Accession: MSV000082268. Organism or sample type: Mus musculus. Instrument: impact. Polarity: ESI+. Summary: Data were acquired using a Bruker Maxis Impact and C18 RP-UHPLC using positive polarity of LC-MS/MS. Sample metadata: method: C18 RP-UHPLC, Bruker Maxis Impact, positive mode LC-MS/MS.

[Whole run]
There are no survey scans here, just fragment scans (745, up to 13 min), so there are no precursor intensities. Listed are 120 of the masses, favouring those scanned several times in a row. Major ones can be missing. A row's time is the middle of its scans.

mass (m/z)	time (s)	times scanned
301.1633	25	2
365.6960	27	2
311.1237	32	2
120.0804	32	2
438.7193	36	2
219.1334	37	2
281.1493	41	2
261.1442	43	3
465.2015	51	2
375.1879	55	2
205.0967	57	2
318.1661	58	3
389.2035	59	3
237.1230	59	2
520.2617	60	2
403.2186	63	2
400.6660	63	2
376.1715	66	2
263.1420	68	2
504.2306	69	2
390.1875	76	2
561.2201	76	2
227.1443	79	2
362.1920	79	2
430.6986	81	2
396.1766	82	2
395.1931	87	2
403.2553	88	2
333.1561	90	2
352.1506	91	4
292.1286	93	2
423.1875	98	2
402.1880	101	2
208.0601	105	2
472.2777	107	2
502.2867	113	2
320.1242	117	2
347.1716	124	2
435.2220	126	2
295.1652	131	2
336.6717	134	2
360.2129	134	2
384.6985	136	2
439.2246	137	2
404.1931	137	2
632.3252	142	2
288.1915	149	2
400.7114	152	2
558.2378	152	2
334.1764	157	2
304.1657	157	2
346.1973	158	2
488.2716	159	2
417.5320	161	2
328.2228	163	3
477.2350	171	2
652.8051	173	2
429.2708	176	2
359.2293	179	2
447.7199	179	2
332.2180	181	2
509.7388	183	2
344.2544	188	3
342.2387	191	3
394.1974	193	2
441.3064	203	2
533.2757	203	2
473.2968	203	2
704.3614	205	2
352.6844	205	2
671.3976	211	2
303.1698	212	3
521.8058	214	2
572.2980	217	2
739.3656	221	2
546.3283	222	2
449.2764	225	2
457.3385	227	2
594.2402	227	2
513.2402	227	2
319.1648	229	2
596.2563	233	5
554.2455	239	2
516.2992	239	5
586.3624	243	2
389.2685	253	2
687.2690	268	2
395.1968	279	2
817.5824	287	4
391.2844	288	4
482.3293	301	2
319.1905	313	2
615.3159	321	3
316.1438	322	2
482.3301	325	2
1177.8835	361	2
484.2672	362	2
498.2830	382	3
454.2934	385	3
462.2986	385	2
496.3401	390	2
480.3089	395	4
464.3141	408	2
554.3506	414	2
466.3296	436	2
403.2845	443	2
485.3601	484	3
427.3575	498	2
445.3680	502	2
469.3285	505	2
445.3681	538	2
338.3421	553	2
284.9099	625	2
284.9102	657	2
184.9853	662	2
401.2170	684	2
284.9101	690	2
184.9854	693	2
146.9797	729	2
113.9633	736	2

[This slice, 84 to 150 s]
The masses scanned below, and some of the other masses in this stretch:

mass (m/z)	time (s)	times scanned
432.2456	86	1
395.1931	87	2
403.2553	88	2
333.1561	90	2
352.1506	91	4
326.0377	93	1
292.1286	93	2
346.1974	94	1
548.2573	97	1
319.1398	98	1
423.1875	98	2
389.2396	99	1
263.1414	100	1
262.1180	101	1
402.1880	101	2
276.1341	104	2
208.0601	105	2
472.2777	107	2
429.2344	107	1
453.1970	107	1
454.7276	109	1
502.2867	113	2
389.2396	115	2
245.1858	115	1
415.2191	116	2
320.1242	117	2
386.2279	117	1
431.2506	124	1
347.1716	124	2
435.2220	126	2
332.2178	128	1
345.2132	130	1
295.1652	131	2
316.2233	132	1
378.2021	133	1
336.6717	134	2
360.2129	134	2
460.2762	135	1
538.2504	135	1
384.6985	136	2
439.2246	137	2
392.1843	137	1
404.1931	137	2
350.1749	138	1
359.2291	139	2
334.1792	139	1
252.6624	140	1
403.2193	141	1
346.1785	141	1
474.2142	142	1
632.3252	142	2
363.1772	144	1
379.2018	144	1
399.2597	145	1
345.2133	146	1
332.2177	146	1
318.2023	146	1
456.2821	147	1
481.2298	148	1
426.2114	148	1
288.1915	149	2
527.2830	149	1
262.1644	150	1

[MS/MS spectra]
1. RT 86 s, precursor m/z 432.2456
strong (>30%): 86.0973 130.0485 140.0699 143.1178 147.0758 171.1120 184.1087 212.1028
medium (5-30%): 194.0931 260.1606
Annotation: Tentative composition C18H34N5O7+. (p = 0.66).
Assigned peaks: m/z 140.0699 C7H10NO2+; m/z 143.1178 C7H15N2O+; m/z 147.0758 C5H11N2O3+; m/z 171.1120 C8H15N2O2+; m/z 194.0931 C11H14O3+•; m/z 212.1028 C9H14N3O3+; m/z 260.1606 C11H22N3O4+ (loss of C7H12N2O3)
Ranked candidates for C18H33N5O7 [M+H]+: CC(C)CC(NC(=O)C(C)NC(=O)C(NC(=O)C(N)CCC(N)=O)C(C)O)C(=O)O (in silico) (0.05); Ala-Leu-Thr-Gln, CC(C)CC(NC(=O)C(C)N)C(=O)NC(C(=O)NC(CCC(N)=O)C(=O)O)C(C)O (0.03); CCC(C)C(NC(=O)C(C)NC(=O)C(NC(=O)C(N)CCC(N)=O)C(C)O)C(=O)O (in silico) (0.03); something else (0.89)

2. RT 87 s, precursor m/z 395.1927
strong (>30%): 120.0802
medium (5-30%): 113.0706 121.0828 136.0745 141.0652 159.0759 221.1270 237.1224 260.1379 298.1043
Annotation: Likely formula C18H26N4O6 ([M+H]+, ion C18H27N4O6+). (p = 0.99).
Assigned peaks: m/z 113.0706 C5H9N2O+; m/z 136.0745 C8H10NO+; m/z 141.0652 C6H9N2O2+; m/z 159.0759 C6H11N2O3+; m/z 221.1270 C12H17N2O2+ (loss of C6H10N2O4); m/z 237.1224 C12H17N2O3+ (loss of C6H10N2O3); m/z 260.1379 C14H18N3O2+ (loss of C4H9NO4)
Ranked candidates for C18H26N4O6 [M+H]+: CC(NC(=O)C(Cc1ccccc1)NC(=O)C(NC(=O)CN)C(C)O)C(=O)O (in silico) (0.20); something else (0.80)

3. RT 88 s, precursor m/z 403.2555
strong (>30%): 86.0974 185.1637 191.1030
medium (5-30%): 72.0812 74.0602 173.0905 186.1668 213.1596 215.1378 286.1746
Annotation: Likely formula C18H34N4O6 ([M+H]+, ion C18H35N4O6+). (p = 0.99).
Assigned peaks: m/z 72.0812 C4H10N+; m/z 74.0602 C3H8NO+; m/z 185.1637 C10H21N2O+; m/z 191.1030 C7H15N2O4+; m/z 213.1596 C11H21N2O2+ (loss of C7H14N2O4); m/z 215.1378 C10H19N2O3+ (loss of C8H16N2O3); m/z 286.1746 C13H24N3O4+ (loss of C5H11NO2)

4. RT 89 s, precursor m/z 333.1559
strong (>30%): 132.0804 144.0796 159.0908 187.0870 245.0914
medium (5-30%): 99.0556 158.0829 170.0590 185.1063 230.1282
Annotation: [M+H]+ of C16H20N4O4; probably CC(N)C(=O)NC(Cc1c[nH]c2ccccc12)C(=O)NCC(=O)O or a near isomer. (p = 0.78). Class: Polypeptides.
Assigned peaks: m/z 99.0556 C4H7N2O+; m/z 132.0804 C9H10N+; m/z 144.0796 C10H10N+ (loss of C6H11N3O4); m/z 158.0829 C10H10N2+•; m/z 159.0908 C10H11N2+ (loss of C6H10N2O4); m/z 170.0590 C11H8NO+ (loss of C5H13N3O3); m/z 185.1063 C12H13N2+ (loss of C4H8N2O4); m/z 187.0870 C11H11N2O+ (loss of C5H10N2O3); m/z 230.1282 C13H16N3O+ (loss of C3H5NO3); m/z 245.0914 C13H13N2O3+ (loss of C3H8N2O)

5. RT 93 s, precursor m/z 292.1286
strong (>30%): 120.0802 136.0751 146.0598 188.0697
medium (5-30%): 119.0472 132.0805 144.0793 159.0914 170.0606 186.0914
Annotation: The ion is C14H18N3O4+. (p = 0.99). Class: Carboxylic acids and derivatives.
Assigned peaks: m/z 119.0472 C6H5N3+•; m/z 132.0805 C9H10N+ (loss of C5H8N2O4); m/z 136.0751 C8H10NO+ (loss of C6H8N2O3); m/z 146.0598 C9H8NO+ (loss of C5H10N2O3); m/z 159.0914 C10H11N2+ (loss of C4H7NO4); m/z 170.0606 C11H8NO+ (loss of C3H10N2O3); m/z 186.0914 C12H12NO+ (loss of C2H6N2O3); m/z 188.0697 C11H10NO2+ (loss of C3H8N2O2)

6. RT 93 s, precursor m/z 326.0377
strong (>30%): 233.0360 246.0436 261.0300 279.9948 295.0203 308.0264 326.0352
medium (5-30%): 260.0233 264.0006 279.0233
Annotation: [M+H]+ of C11H11N5O3S2, probably Urothion, CSc1c(C(O)CO)sc2nc3nc(N)[nH]c(=O)c3nc12. (p = 0.78).
Assigned peaks: m/z 233.0360 C9H7N5OS+•; m/z 246.0436 C10H8N5OS+ (loss of CH4O2S); m/z 260.0233 C10H6N5O2S+; m/z 261.0300 C10H7N5O2S+•; m/z 264.0006 C9H6N5OS2+ from *c1sc2nc3nc(N)[nH]c(=O)c3nc2c1SC; m/z 279.0233 C10H9N5OS2+•; m/z 279.9948 C9H6N5O2S2+ (loss of C2H6O); m/z 308.0264 C11H10N5O2S2+ (loss of H2O); m/z 326.0352 C11H12N5O3S2+ (precursor)
Ranked candidates for C11H11N5O3S2 [M+H]+: Urothion, CSc1c(C(O)CO)sc2nc3nc(N)[nH]c(=O)c3nc12 (0.78); something else (0.22)

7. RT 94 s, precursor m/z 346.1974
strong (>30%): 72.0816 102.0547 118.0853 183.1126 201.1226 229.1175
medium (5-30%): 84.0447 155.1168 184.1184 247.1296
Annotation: [M+H]+ of C15H27N3O6; a weak lead is Glu-Val-Val, CC(C)C(NC(=O)C(NC(=O)C(N)CCC(=O)O)C(C)C)C(=O)O or something close to it. (p = 0.52).
Assigned peaks: m/z 84.0447 C4H6NO+; m/z 102.0547 C4H8NO2+; m/z 118.0853 C5H12NO2+; m/z 155.1168 C8H15N2O+ (loss of C7H13NO5); m/z 183.1126 C9H15N2O2+ (loss of C6H13NO4); m/z 201.1226 C9H17N2O3+ (loss of C6H11NO3); m/z 229.1175 C10H17N2O4+ (loss of C5H11NO2)
Ranked candidates for C15H27N3O6 [M+H]+: Glu-Val-Val, CC(C)C(NC(=O)C(NC(=O)C(N)CCC(=O)O)C(C)C)C(=O)O (0.34); something else (0.66)

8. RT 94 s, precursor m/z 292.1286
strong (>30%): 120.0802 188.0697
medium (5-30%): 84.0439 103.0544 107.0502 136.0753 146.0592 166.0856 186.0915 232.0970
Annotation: The ion is C14H18N3O4+. This scan alone may not settle the call. (p = 0.96).
Assigned peaks: m/z 84.0439 C4H6NO+; m/z 103.0544 C8H7+ (loss of C6H11N3O4); m/z 136.0753 C8H10NO+ (loss of C6H8N2O3); m/z 146.0592 C9H8NO+ (loss of C5H10N2O3); m/z 166.0856 C9H12NO2+ (loss of C5H6N2O2); m/z 186.0915 C12H12NO+ (loss of C2H6N2O3); m/z 188.0697 C11H10NO2+ (loss of C3H8N2O2); m/z 232.0970 C13H14NO3+ (loss of CH4N2O)

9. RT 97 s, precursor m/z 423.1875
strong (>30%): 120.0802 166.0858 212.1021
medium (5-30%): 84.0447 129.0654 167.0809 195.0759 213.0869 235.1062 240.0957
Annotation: Likely formula C19H26N4O7 ([M+H]+, ion C19H27N4O7+). (p = 0.99).
Assigned peaks: m/z 84.0447 C4H6NO+; m/z 129.0654 C5H9N2O2+; m/z 166.0858 C9H12NO2+; m/z 167.0809 C8H11N2O2+; m/z 195.0759 C9H11N2O3+; m/z 212.1021 C9H14N3O3+; m/z 213.0869 C9H13N2O4+; m/z 235.1062 C12H15N2O3+ (loss of C7H12N2O4)
Ranked candidates for C19H26N4O7 [M+H]+: Glu-Gln-Phe, NC(=O)CCC(NC(=O)C(N)CCC(=O)O)C(=O)NC(Cc1ccccc1)C(=O)O (0.15); Gln-Glu-Phe, NC(=O)CCC(N)C(=O)NC(CCC(=O)O)C(=O)NC(Cc1ccccc1)C(=O)O (0.09); something else (0.76)

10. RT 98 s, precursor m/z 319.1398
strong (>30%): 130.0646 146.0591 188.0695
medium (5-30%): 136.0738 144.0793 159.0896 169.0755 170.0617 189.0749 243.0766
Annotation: [M+H]+ of C15H18N4O4; probably Asn-Trp, NC(=O)CC(N)C(=O)NC(Cc1c[nH]c2ccccc12)C(=O)O or a near isomer. (p = 0.73).
Assigned peaks: m/z 130.0646 C9H8N+ (loss of C6H11N3O4); m/z 136.0738 C6H8N4+•; m/z 146.0591 C9H8NO+ (loss of C6H11N3O3); m/z 169.0755 C11H9N2+ (loss of C4H10N2O4); m/z 188.0695 C11H10NO2+ (loss of C4H9N3O2); m/z 243.0766 C13H11N2O3+ (loss of C2H8N2O)

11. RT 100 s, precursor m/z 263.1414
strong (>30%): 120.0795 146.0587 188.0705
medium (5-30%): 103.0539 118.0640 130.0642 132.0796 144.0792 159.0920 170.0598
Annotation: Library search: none. No formula scored well. Low-mass fragments fit 103.0539 C8H7+.

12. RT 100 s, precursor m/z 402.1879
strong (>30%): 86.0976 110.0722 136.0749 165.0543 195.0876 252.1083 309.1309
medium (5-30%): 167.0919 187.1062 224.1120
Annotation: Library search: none. No formula scored well.

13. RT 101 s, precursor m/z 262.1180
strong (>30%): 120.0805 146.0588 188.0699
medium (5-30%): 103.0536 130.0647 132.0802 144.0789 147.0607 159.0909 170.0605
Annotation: [M+H]+ of C13H15N3O3; probably Glycyl-tryptophan, NCC(=O)NC(Cc1c[nH]c2ccccc12)C(=O)O or a near isomer. (p = 0.71).
Assigned peaks: m/z 103.0536 C8H7+ (loss of C5H9N3O3); m/z 130.0647 C9H8N+ (loss of C4H8N2O3); m/z 132.0802 C9H10N+ (loss of C4H6N2O3); m/z 146.0588 C9H8NO+ (loss of C4H8N2O2); m/z 159.0909 C10H11N2+ (loss of C3H5NO3); m/z 170.0605 C11H8NO+ (loss of C2H8N2O2); m/z 188.0699 C11H10NO2+ (loss of C2H6N2O)

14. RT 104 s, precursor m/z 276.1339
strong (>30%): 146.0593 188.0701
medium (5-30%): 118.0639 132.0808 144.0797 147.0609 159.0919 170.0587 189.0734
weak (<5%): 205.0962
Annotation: [M+H]+ of C14H17N3O3; probably Alanyl-tryptophan, CC(N)C(=O)NC(Cc1c[nH]c2ccccc12)C(=O)O or a near isomer. (p = 0.71).
Assigned peaks: m/z 118.0639 C8H8N+ (loss of C6H10N2O3); m/z 132.0808 C9H10N+ (loss of C5H8N2O3); m/z 144.0797 C10H10N+ (loss of C4H8N2O3); m/z 146.0593 C9H8NO+ (loss of C5H10N2O2); m/z 159.0919 C10H11N2+ (loss of C4H7NO3); m/z 170.0587 C11H8NO+ (loss of C3H10N2O2); m/z 188.0701 C11H10NO2+ (loss of C3H8N2O); m/z 205.0962 C11H13N2O2+ (loss of C3H5NO)

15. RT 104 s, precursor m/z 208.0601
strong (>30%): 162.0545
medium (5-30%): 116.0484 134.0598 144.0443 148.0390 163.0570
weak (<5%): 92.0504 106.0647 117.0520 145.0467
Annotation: Likely formula C10H9NO4 ([M+H]+, ion C10H10NO4+). (p = 1.00).
Assigned peaks: m/z 116.0484 C8H6N+ (loss of C2H4O4); m/z 134.0598 C8H8NO+ (loss of C2H2O3); m/z 144.0443 C9H6NO+ (loss of CH2O2 + H2O); m/z 148.0390 C8H6NO2+ (loss of C2H4O2); m/z 162.0545 C9H8NO2+ (loss of CH2O2)
Ranked candidates for C10H9NO4 [M+H]+: 2-(7-hydroxy-2-oxo-1,3-dihydroindol-3-yl)acetic acid, O=C(O)CC1C(=O)Nc2c(O)cccc21 (0.14); 2-(6-hydroxy-2-oxo-1,3-dihydroindol-3-yl)acetic acid, O=C(O)CC1C(=O)Nc2cc(O)ccc21 (0.05); 2-(5-hydroxy-2-oxo-1,3-dihydroindol-3-yl)acetic acid, O=C(O)CC1C(=O)Nc2ccc(O)cc21 (in silico) (0.03); something else (0.78)

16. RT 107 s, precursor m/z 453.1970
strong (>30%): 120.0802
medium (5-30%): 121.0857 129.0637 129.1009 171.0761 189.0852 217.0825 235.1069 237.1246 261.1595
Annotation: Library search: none. No formula scored well. Low-mass fragments fit 171.0761 C7H11N2O3+.

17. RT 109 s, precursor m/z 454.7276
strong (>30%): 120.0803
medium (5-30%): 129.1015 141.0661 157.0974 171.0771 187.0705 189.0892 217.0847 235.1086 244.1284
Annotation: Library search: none. No formula scored well. Low-mass fragments fit 129.1015 C6H13N2O+.

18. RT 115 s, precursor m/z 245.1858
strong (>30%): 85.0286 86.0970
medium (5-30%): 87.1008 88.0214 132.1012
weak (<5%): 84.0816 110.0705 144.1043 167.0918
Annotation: [M+H]+ of C12H24N2O3; a weak lead is Leucylleucine, CC(C)CC(N)C(=O)NC(CC(C)C)C(=O)O or something close to it. (p = 0.54).
Assigned peaks: m/z 85.0286 C4H5O2+ (loss of C8H20N2O); m/z 86.0970 C5H12N+ (loss of C7H13NO3); m/z 132.1012 C6H14NO2+ (loss of C6H11NO)

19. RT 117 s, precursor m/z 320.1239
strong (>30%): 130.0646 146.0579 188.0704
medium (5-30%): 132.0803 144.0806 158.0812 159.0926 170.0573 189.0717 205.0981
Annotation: [M+H]+ of C15H17N3O5; a weak lead is aspartyltryptophan, NC(CC(=O)O)C(=O)NC(Cc1c[nH]c2ccccc12)C(=O)O or something close to it. (p = 0.62).
Assigned peaks: m/z 130.0646 C9H8N+ (loss of C6H10N2O5); m/z 132.0803 C9H10N+ (loss of C6H8N2O5); m/z 144.0806 C10H10N+ (loss of C5H8N2O5); m/z 158.0812 C7H12NO3+ (loss of C8H6N2O2); m/z 170.0573 C8H10O4+•; m/z 188.0704 C11H10NO2+ (loss of C4H8N2O3)

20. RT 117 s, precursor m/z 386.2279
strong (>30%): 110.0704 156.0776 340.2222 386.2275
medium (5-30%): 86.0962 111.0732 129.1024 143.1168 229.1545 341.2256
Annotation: Tentative composition C18H32N3O6+. (p = 0.62).
Assigned peaks: m/z 86.0962 C5H12N+; m/z 110.0704 C5H8N3+; m/z 129.1024 C6H13N2O+; m/z 143.1168 C7H15N2O+; m/z 229.1545 C11H21N2O3+ (loss of C7H11NO3); m/z 340.2222 C17H30N3O4+ (loss of CH2O2); m/z 386.2275 C18H32N3O6+ (precursor)

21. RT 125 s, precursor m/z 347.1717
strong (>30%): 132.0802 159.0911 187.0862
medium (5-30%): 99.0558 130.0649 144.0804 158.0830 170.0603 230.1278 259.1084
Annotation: [M+H]+ of C17H22N4O4; probably CC(N)C(=O)NC(Cc1c[nH]c2ccccc12)C(=O)NC(C)C(=O)O or a near isomer. (p = 0.78).
Assigned peaks: m/z 99.0558 C4H7N2O+; m/z 130.0649 C9H8N+; m/z 132.0802 C9H10N+; m/z 144.0804 C10H10N+; m/z 158.0830 C10H10N2+•; m/z 159.0911 C10H11N2+ (loss of C7H12N2O4); m/z 170.0603 C11H8NO+ (loss of C6H15N3O3); m/z 187.0862 C11H11N2O+ (loss of C6H12N2O3); m/z 230.1278 C13H16N3O+ (loss of C4H7NO3)

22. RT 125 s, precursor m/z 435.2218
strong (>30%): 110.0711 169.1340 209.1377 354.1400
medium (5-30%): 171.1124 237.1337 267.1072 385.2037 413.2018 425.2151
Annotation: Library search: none. No formula scored well. Low-mass fragments fit 171.1124 C8H15N2O2+, 110.0711 C5H8N3+. Commonly read as 110.0711 (histidine immonium), though other structures fit.

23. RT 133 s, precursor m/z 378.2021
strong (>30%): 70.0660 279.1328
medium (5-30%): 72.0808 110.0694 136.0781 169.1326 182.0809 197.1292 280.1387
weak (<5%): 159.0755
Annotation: [M+H]+ of C19H27N3O5; a weak lead is Val-Pro-Tyr, CC(C)C(N)C(=O)N1CCCC1C(=O)NC(Cc1ccc(O)cc1)C(=O)O or something close to it. (p = 0.66).
Assigned peaks: m/z 72.0808 C4H10N+; m/z 169.1326 C9H17N2O+; m/z 182.0809 C9H12NO3+ (loss of C10H16N2O2); m/z 279.1328 C14H19N2O4+ (loss of C5H9NO)

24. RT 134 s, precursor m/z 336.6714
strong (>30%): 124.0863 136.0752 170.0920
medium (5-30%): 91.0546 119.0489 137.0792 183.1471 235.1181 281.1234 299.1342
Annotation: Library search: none. No formula scored well. Low-mass fragments fit 136.0752 C8H10NO+, 124.0863 C6H10N3+, 91.0546 C7H7+. Commonly read as 136.0752 (tyrosine immonium), 91.0546 (benzyl or tropylium), though other structures fit.

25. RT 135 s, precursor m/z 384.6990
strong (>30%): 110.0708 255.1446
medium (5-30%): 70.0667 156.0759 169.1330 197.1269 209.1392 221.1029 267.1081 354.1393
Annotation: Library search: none. No formula scored well. Low-mass fragments fit 169.1330 C9H17N2O+, 156.0759 C6H10N3O2+, 110.0708 C5H8N3+. Commonly read as 110.0708 (histidine immonium), though other structures fit.

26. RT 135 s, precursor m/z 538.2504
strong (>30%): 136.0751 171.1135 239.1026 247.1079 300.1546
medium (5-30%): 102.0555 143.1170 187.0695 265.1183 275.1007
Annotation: Tentative composition C24H36N5O9+. (p = 0.54).
Assigned peaks: m/z 102.0555 C4H8NO2+; m/z 136.0751 C8H10NO+; m/z 143.1170 C7H15N2O+; m/z 187.0695 C5H9N5O3+•; m/z 239.1026 C11H15N2O4+; m/z 247.1079 C13H15N2O3+; m/z 265.1183 C13H17N2O4+; m/z 275.1007 C12H13N5O3+•; m/z 300.1546 C13H22N3O5+

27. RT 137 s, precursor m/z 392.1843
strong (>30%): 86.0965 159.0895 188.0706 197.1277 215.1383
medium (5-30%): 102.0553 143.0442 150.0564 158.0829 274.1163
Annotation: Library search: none. No formula scored well. Low-mass fragments fit 143.0442 C5H7N2O3+, 102.0553 C4H8NO2+, 86.0965 C5H12N+. Commonly read as 86.0965 (leucine or isoleucine immonium), though other structures fit.

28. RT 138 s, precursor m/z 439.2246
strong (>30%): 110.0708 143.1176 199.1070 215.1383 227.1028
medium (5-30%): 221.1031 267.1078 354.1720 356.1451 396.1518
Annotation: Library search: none. No formula scored well. Low-mass fragments fit 143.1176 C7H15N2O+, 110.0708 C5H8N3+. Commonly read as 110.0708 (histidine immonium), though other structures fit.

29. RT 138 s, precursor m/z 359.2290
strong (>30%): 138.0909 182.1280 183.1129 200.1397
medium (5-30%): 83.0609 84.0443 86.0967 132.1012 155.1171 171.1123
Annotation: [M+H]+ of C16H30N4O5; a weak lead is Gln-Val-Leu, CC(C)CC(NC(=O)C(NC(=O)C(N)CCC(N)=O)C(C)C)C(=O)O or something close to it. (p = 0.52).
Assigned peaks: m/z 83.0609 C4H7N2+; m/z 84.0443 C4H6NO+; m/z 86.0967 C5H12N+; m/z 132.1012 C6H14NO2+; m/z 138.0909 C8H12NO+; m/z 155.1171 C8H15N2O+; m/z 171.1123 C8H15N2O2+ (loss of C8H16N2O3); m/z 182.1280 C9H16N3O+ (loss of C7H15NO4); m/z 183.1129 C9H15N2O2+ (loss of C7H16N2O3); m/z 200.1397 C9H18N3O2+ (loss of C7H13NO3)
Ranked candidates for C16H30N4O5 [M+H]+: Gln-Val-Leu, CC(C)CC(NC(=O)C(NC(=O)C(N)CCC(N)=O)C(C)C)C(=O)O (0.37); Gln-Val-Ile, CCC(C)C(NC(=O)C(NC(=O)C(N)CCC(N)=O)C(C)C)C(=O)O (0.11); something else (0.52)

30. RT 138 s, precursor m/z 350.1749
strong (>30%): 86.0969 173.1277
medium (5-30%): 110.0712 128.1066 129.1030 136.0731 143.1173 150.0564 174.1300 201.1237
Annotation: Likely formula C14H27N3O5S ([M+H]+, ion C14H28N3O5S+). (p = 0.98).
Assigned peaks: m/z 86.0969 C5H12N+; m/z 110.0712 C5H8N3+; m/z 128.1066 C7H14NO+; m/z 143.1173 C7H15N2O+; m/z 173.1277 C8H17N2O2+ (loss of C6H11NO3S); m/z 201.1237 C9H17N2O3+ (loss of C5H11NO2S)
Ranked candidates for C14H27N3O5S [M+H]+: Ser-Leu-Met, CSCCC(NC(=O)C(CC(C)C)NC(=O)C(N)CO)C(=O)O (0.06); Ser-Ile-Met, CCC(C)C(NC(=O)C(N)CO)C(=O)NC(CCSC)C(=O)O (0.05); something else (0.89)

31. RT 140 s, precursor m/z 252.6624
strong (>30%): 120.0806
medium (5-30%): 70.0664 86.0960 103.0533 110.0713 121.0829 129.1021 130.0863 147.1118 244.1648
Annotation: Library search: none. No formula scored well.

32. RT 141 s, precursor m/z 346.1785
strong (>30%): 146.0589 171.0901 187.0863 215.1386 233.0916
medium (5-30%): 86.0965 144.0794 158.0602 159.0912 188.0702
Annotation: Likely formula C15H27N3O4S ([M+H]+, ion C15H28N3O4S+). This scan alone may not settle the call. (p = 0.81).
Assigned peaks: m/z 86.0965 C5H12N+; m/z 144.0794 C10H10N+; m/z 146.0589 C9H8NO+; m/z 158.0602 C10H8NO+; m/z 159.0912 C10H11N2+; m/z 187.0863 C11H11N2O+; m/z 188.0702 C11H10NO2+; m/z 215.1386 C10H19N2O3+ (loss of C5H9NOS)
Ranked candidates for C15H27N3O4S [M+H]+: Met-Pro-Val, CSCCC(N)C(=O)N1CCCC1C(=O)NC(C(=O)O)C(C)C (0.39); something else (0.61)

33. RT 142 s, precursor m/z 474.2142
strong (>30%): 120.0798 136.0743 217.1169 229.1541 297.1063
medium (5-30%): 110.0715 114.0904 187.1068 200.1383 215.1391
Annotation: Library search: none. No formula scored well.

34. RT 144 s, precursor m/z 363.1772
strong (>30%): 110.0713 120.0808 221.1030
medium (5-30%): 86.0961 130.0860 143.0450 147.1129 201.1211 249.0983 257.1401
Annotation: [M+H]+ of C16H22N6O4; probably Thyrotropin releasing hormone, NC(=O)C1CCCN1C(=O)C(Cc1cnc[nH]1)NC(=O)C1CCC(=O)N1 or a near isomer. (p = 0.74).
Assigned peaks: m/z 86.0961 C5H12N+; m/z 110.0713 C5H8N3+; m/z 130.0860 C6H12NO2+; m/z 143.0450 C5H7N2O3+; m/z 147.1129 C6H15N2O2+; m/z 221.1030 C10H13N4O2+ (loss of C6H10N2O2); m/z 249.0983 C11H13N4O3+ (loss of C5H10N2O)

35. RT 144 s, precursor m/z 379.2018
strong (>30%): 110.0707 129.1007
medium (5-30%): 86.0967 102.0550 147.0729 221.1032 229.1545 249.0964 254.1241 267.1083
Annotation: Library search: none. No formula scored well. Low-mass fragments fit 110.0707 C5H8N3+, 102.0550 C4H8NO2+, 86.0967 C5H12N+. Commonly read as 110.0707 (histidine immonium), 86.0967 (leucine or isoleucine immonium), though other structures fit.

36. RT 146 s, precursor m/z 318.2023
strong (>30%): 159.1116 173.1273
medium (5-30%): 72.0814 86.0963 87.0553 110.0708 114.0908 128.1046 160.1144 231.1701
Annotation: Likely formula C14H27N3O5 ([M+H]+, ion C14H28N3O5+). This scan alone may not settle the call. (p = 0.93).
Assigned peaks: m/z 72.0814 C4H10N+; m/z 86.0963 C5H12N+; m/z 87.0553 C3H7N2O+; m/z 110.0708 C5H8N3+; m/z 114.0908 C6H12NO+; m/z 159.1116 C7H15N2O2+ (loss of C7H13NO3); m/z 173.1273 C8H17N2O2+ (loss of C6H11NO3); m/z 231.1701 C11H23N2O3+ (loss of C3H5NO2)
Ranked candidates for C14H27N3O5 [M+H]+: Ser-Val-Leu, CC(C)CC(NC(=O)C(NC(=O)C(N)CO)C(C)C)C(=O)O (0.07); Ser-Val-Ile, CCC(C)C(NC(=O)C(NC(=O)C(N)CO)C(C)C)C(=O)O (0.05); something else (0.88)

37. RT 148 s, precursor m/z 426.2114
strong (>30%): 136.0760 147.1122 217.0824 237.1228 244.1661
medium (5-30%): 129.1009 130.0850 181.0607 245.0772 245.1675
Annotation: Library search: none. No formula scored well. Low-mass fragments fit 147.1122 C6H15N2O2+, 136.0760 C8H10NO+. Commonly read as 136.0760 (tyrosine immonium), though other structures fit.

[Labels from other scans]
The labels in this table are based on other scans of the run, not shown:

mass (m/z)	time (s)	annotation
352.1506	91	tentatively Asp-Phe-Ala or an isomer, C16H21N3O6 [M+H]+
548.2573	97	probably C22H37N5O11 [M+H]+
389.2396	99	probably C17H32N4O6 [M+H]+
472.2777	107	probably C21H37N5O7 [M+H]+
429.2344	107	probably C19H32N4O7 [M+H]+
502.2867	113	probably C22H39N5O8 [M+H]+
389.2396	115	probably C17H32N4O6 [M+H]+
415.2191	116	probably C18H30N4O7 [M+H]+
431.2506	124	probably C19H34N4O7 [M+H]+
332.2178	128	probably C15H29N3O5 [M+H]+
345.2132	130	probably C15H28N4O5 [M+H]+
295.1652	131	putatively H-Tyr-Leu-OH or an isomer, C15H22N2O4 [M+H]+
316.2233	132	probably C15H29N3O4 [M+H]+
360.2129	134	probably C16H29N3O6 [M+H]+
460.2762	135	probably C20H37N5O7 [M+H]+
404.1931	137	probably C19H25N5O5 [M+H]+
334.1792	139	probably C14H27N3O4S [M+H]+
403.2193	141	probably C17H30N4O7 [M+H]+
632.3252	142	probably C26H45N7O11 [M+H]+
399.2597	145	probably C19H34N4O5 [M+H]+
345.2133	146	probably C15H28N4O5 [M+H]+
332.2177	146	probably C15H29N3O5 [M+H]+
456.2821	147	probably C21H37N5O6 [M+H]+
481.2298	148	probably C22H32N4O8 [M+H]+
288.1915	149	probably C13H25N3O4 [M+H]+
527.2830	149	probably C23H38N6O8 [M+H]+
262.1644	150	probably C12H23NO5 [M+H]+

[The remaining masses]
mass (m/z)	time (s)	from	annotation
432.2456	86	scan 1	tentatively C18H34N5O7+
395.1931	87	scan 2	probably C18H26N4O6 [M+H]+
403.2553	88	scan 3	probably C18H34N4O6 [M+H]+
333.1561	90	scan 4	likely CC(N)C(=O)NC(Cc1c[nH]c2ccccc12)C(=O)NCC(=O)O or an isomer, C16H20N4O4 [M+H]+
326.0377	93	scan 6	likely Urothion, C11H11N5O3S2 [M+H]+
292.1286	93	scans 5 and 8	C14H18N3O4+
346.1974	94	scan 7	tentatively Glu-Val-Val or an isomer, C15H27N3O6 [M+H]+
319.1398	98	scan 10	likely Asn-Trp or an isomer, C15H18N4O4 [M+H]+
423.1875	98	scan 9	probably C19H26N4O7 [M+H]+
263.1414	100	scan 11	unknown
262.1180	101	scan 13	likely Glycyl-tryptophan or an isomer, C13H15N3O3 [M+H]+
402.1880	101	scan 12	unknown
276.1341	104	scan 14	likely Alanyl-tryptophan or an isomer, C14H17N3O3 [M+H]+
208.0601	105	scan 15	probably C10H9NO4 [M+H]+
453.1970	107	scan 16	unknown
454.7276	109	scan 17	unknown
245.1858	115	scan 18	tentatively Leucylleucine or an isomer, C12H24N2O3 [M+H]+
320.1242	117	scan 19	tentatively aspartyltryptophan or an isomer, C15H17N3O5 [M+H]+
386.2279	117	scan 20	tentatively C18H32N3O6+
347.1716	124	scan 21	likely CC(N)C(=O)NC(Cc1c[nH]c2ccccc12)C(=O)NC(C)C(=O)O or an isomer, C17H22N4O4 [M+H]+
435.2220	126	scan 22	unknown
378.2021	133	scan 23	tentatively Val-Pro-Tyr or an isomer, C19H27N3O5 [M+H]+
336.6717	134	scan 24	unknown
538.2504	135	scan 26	tentatively C24H36N5O9+
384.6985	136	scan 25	unknown
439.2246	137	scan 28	unknown
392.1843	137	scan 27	unknown
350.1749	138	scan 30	probably C14H27N3O5S [M+H]+
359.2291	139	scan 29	tentatively Gln-Val-Leu or an isomer, C16H30N4O5 [M+H]+
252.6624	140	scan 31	unknown
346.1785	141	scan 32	probably C15H27N3O4S [M+H]+
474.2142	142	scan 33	unknown
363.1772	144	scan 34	likely Thyrotropin releasing hormone or an isomer, C16H22N6O4 [M+H]+
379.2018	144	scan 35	unknown
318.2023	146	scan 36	probably C14H27N3O5 [M+H]+
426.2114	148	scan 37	unknown